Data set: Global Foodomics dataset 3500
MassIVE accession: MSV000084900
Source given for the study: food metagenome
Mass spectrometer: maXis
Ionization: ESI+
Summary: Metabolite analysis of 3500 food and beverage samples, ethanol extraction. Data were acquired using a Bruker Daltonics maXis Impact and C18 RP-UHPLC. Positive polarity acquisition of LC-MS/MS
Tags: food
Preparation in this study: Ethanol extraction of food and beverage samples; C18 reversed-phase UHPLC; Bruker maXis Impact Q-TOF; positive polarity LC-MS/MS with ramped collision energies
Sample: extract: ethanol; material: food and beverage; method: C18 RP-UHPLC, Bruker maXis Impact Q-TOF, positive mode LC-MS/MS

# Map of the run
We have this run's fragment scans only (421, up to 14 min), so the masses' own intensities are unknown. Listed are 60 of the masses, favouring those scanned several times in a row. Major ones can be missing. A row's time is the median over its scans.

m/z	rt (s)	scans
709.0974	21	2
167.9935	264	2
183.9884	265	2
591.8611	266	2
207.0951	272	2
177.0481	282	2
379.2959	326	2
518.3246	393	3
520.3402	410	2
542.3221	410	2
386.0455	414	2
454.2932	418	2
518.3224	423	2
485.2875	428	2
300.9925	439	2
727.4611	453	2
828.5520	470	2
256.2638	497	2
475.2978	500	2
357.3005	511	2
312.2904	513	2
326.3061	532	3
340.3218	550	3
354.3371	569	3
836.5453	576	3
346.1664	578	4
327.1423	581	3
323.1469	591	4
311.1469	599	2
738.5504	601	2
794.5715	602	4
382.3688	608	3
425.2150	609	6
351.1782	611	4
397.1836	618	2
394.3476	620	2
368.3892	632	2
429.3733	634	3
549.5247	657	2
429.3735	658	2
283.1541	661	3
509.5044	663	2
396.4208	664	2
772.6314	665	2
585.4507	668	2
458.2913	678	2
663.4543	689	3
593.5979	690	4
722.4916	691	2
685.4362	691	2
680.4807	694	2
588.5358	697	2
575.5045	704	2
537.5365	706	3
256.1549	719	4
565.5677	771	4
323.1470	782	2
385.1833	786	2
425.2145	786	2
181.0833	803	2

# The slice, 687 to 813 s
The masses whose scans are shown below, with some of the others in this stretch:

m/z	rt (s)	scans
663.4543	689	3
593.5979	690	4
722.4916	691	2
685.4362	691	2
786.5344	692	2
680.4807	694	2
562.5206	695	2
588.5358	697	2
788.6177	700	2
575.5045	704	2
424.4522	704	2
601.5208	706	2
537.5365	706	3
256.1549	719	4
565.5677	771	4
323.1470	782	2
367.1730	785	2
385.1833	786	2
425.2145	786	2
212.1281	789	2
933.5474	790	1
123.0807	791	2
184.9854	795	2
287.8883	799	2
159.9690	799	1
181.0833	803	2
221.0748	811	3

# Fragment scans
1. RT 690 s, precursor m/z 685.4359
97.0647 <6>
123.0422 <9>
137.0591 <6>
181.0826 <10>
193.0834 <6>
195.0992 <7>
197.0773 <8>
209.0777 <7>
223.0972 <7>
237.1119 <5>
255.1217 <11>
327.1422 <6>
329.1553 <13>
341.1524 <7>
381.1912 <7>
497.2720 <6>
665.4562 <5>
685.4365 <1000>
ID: The ion is C42H63NaO4P+. Another ion of the same compound would help confirm this.

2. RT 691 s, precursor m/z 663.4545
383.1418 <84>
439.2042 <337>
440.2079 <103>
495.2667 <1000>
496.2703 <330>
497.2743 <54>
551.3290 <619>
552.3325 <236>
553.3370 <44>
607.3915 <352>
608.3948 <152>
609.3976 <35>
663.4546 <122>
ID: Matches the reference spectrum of Tris(2,4-di-tert-butylphenyl)phosphate. Formula C42H63O4P, ion [M+H]+, structure CC(C)(C)c1ccc(OP(=O)(Oc2ccc(C(C)(C)C)cc2C(C)(C)C)Oc2ccc(C(C)(C)C)cc2C(C)(C)C)c(C(C)(C)C)c1. Class: Organic acids and derivatives / Organic phosphoric acids and derivatives.
Fragment ions:
663.4546: C42H64O4P+ precursor
607.3915: C38H56O4P+
551.3290: C34H48O4P+
495.2667: C30H40O4P+
439.2042: C26H32O4P+
383.1418: C22H24O4P+

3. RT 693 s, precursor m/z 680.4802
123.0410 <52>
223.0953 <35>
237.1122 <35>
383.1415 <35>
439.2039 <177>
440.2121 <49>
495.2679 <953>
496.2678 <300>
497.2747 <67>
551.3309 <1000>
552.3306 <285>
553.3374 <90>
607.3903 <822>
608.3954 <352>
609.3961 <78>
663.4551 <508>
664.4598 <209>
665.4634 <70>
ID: Appears at about the same time as scan 2, and together they fit one molecule, C42H63O4P, as [M+H]+ there and [M+NH4]+ here. [M+NH4]+ of C42H63O4P, probably Tris(2,4-di-tert-butylphenyl)phosphate, CC(C)(C)c1ccc(OP(=O)(Oc2ccc(C(C)(C)C)cc2C(C)(C)C)Oc2ccc(C(C)(C)C)cc2C(C)(C)C)c(C(C)(C)C)c1. Estimated probability 0.80. Class: Organic phosphoric acids and derivatives.
Fragment ions:
663.4551: C42H64O4P+
607.3903: C38H56O4P+
551.3309: C34H48O4P+
495.2679: C30H40O4P+
439.2039: C26H32O4P+
Structure candidates for C42H63O4P [M+NH4]+, most likely first:
Tris(2,4-di-tert-butylphenyl)phosphate, CC(C)(C)c1ccc(OP(=O)(Oc2ccc(C(C)(C)C)cc2C(C)(C)C)Oc2ccc(C(C)(C)C)cc2C(C)(C)C)c(C(C)(C)C)c1: 80%
none of these: 20%

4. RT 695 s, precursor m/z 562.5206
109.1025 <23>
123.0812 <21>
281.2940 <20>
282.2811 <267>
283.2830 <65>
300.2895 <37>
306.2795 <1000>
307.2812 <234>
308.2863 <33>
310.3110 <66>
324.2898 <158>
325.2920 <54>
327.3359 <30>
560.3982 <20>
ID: Ion C36H68NO3+, likely [M+H]+ of C36H67NO3; structure open. Estimated probability 0.71.
Fragment ions:
324.2898: C20H38NO2+
310.3110: C20H40NO+
306.2795: C20H36NO+
Structure candidates for C36H67NO3 [M+H]+, most likely first:
CCCCCC=CCC=CCCCCCCCC(=O)NCCOC(=O)CCCCCCCCCCCCCCC (in silico): 15%
2-(hexadecanoylamino)ethyl (9Z,12Z)-octadeca-9,12-dienoate, CCCCCC=CCC=CCCCCCCCC(=O)OCCNC(=O)CCCCCCCCCCCCCCC: 3%
none of these: 82%

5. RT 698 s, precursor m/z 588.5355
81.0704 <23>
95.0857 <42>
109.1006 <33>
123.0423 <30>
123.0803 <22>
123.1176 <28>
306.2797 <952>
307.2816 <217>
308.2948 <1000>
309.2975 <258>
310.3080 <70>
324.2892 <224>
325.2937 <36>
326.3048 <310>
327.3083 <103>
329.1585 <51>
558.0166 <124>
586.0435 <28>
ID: Ion C38H70NO3+, likely [M+H]+ of C38H69NO3; structure open. Estimated probability 0.82.
Fragment ions:
326.3048: C20H40NO2+
324.2892: C20H38NO2+
308.2948: C20H38NO+
306.2797: C20H36NO+
95.0857: C7H11+
Structure candidates for C38H69NO3 [M+H]+, most likely first:
CCCCCC=CCC=CCCCCCCCC(=O)NCCOC(=O)CCCCCCCC=CCCCCCCCC (in silico): 14%
none of these: 86%

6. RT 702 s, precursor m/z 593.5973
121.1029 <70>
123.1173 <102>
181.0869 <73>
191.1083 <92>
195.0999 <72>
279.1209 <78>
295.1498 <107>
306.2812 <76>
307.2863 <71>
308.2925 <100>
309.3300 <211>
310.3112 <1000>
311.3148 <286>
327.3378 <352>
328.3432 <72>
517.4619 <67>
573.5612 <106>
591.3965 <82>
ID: Ion C38H77N2O2+, likely [M+H]+ of C38H76N2O2; structure open. Estimated probability 0.74. Class: Fatty Acyls.
Fragment ions:
327.3378: C20H43N2O+
310.3112: C20H40NO+
123.1173: C9H15+
Structure candidates for C38H76N2O2 [M+H]+, most likely first:
CCCCCCCCCCCCCCCCCC(=O)NCCNC(=O)CCCCCCCCCCCCCCCCC: 43%
CC(C)CCCCCCCCCCCCCCC(=O)NCCNC(=O)CCCCCCCCCCCCCCC(C)C: 11%
none of these: 46%

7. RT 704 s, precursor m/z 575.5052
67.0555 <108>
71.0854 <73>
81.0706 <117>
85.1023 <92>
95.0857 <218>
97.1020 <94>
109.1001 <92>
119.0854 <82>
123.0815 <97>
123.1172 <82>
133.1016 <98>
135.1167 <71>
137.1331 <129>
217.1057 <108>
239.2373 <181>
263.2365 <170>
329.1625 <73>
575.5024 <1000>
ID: The ion is C37H67O4+. Estimated probability 0.91.
Fragment ions:
575.5024: C37H67O4+ precursor
263.2365: C18H31O+
239.2373: C16H31O+
137.1331: C10H17+
135.1167: C10H15+
133.1016: C10H13+
123.1172: C9H15+
119.0854: C9H11+
97.1020: C7H13+
95.0857: C7H11+
81.0706: C6H9+
71.0854: C5H11+

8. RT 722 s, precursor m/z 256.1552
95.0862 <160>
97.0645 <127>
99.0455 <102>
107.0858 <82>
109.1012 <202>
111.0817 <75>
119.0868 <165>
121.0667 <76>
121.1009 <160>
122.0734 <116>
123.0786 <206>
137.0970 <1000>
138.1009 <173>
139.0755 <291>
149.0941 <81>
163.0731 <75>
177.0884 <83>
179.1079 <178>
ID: Ion formula probably C13H22NO4+. A better scan would help confirm this. Estimated probability 0.77.
Fragment ions:
139.0755: C8H11O2+
137.0970: C9H13O+
122.0734: C8H10O+•
121.1009: C9H13+
109.1012: C8H13+
107.0858: C8H11+
97.0645: C6H9O+
95.0862: C7H11+

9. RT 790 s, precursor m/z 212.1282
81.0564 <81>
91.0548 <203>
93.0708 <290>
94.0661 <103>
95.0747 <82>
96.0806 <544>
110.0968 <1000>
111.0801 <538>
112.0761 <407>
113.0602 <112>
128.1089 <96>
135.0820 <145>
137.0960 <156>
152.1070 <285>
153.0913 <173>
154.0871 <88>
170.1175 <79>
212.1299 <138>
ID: The ion is C11H18NO3+. Estimated probability 0.99.
Fragment ions:
212.1299: C11H18NO3+ precursor
170.1175: C9H16NO2+
154.0871: C8H12NO2+
153.0913: C9H13O2+
152.1070: C9H14NO+
137.0960: C9H13O+
113.0602: C6H9O2+
112.0761: C6H10NO+
111.0801: C7H11O+
110.0968: C7H12N+
96.0806: C6H10N+
94.0661: C6H8N+
93.0708: C7H9+
91.0548: C7H7+

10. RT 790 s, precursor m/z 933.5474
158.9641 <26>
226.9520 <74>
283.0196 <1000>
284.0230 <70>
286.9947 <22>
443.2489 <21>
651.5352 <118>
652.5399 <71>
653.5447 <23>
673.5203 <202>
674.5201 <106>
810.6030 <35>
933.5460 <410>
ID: [M+Na]+ of PI 40:6, C49H83O13P. Estimated probability 0.94.
Fragment ions:
933.5460: C49H83NaO13P+ precursor
283.0196: C6H13NaO9P+

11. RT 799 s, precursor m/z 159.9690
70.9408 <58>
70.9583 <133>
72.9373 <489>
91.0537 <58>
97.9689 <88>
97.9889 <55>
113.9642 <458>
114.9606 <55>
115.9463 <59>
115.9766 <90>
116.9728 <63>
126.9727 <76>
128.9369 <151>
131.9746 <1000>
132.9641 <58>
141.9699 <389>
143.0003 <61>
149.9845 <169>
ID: Likely inorganic or metal-containing ion. Estimated probability 0.65.

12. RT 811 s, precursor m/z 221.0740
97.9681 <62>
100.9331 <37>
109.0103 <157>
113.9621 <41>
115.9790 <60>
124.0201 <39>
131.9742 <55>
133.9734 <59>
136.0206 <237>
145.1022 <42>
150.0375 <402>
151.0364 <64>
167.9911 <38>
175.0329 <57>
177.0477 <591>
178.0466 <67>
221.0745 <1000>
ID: Tentatively 2-(4-Morpholinyl)benzothiazole, c1ccc2sc(N3CCOCC3)nc2c1 (C11H12N2OS, [M+H]+). Estimated probability 0.52. Class: Benzothiazoles. A better scan would help confirm this.
Fragment ions:
221.0745: C11H13N2OS+ precursor
177.0477: C9H9N2S+
175.0329: C9H7N2S+
150.0375: C8H8NS+
145.1022: C11H13+
136.0206: C7H6NS+
109.0103: C6H5S+
Structure candidates for C11H12N2OS [M+H]+, most likely first:
2-(4-Morpholinyl)benzothiazole, c1ccc2sc(N3CCOCC3)nc2c1: 52%
none of these: 48%

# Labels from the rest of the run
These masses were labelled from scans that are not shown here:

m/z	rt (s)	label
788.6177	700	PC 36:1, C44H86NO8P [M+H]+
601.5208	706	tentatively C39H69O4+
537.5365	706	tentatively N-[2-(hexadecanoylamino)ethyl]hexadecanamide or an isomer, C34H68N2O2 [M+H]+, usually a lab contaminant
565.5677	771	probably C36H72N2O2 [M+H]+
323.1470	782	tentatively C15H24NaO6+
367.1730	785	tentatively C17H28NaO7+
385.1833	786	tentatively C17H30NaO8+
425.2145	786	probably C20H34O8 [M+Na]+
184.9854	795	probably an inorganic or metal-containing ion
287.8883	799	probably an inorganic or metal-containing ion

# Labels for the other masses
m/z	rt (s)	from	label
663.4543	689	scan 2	putatively Tris(2,4-di-tert-butylphenyl)phosphate, C42H63O4P [M+H]+, usually a lab contaminant
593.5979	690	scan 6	probably C38H76N2O2 [M+H]+
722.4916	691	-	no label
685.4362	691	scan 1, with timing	probably [M+Na]+ of the molecule that gives 663.4543 (putatively Tris(2,4-di-tert-butylphenyl)phosphate), usually a lab contaminant
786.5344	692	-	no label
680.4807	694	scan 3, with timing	probably [M+NH4]+ of the molecule that gives 663.4543 (putatively Tris(2,4-di-tert-butylphenyl)phosphate), usually a lab contaminant
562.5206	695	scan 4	probably C36H67NO3 [M+H]+
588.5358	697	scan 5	probably C38H69NO3 [M+H]+
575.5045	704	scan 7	C37H67O4+
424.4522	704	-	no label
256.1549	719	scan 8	tentatively C13H22NO4+
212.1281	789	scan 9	C11H18NO3+
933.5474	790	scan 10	PI 40:6, C49H83O13P [M+Na]+
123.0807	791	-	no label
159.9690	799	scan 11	probably an inorganic or metal-containing ion
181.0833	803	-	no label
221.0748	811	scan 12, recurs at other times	tentatively 2-(4-Morpholinyl)benzothiazole, C11H12N2OS [M+H]+, usually a lab contaminant (perhaps background, or a peak's tail)

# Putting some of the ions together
- At 689 s, 3 masses probably come from one molecule, putatively Tris(2,4-di-tert-butylphenyl)phosphate (C42H63O4P), usually a lab contaminant: 663.4543 [M+H]+, 685.4362 [M+Na]+ and 680.4807 [M+NH4]+.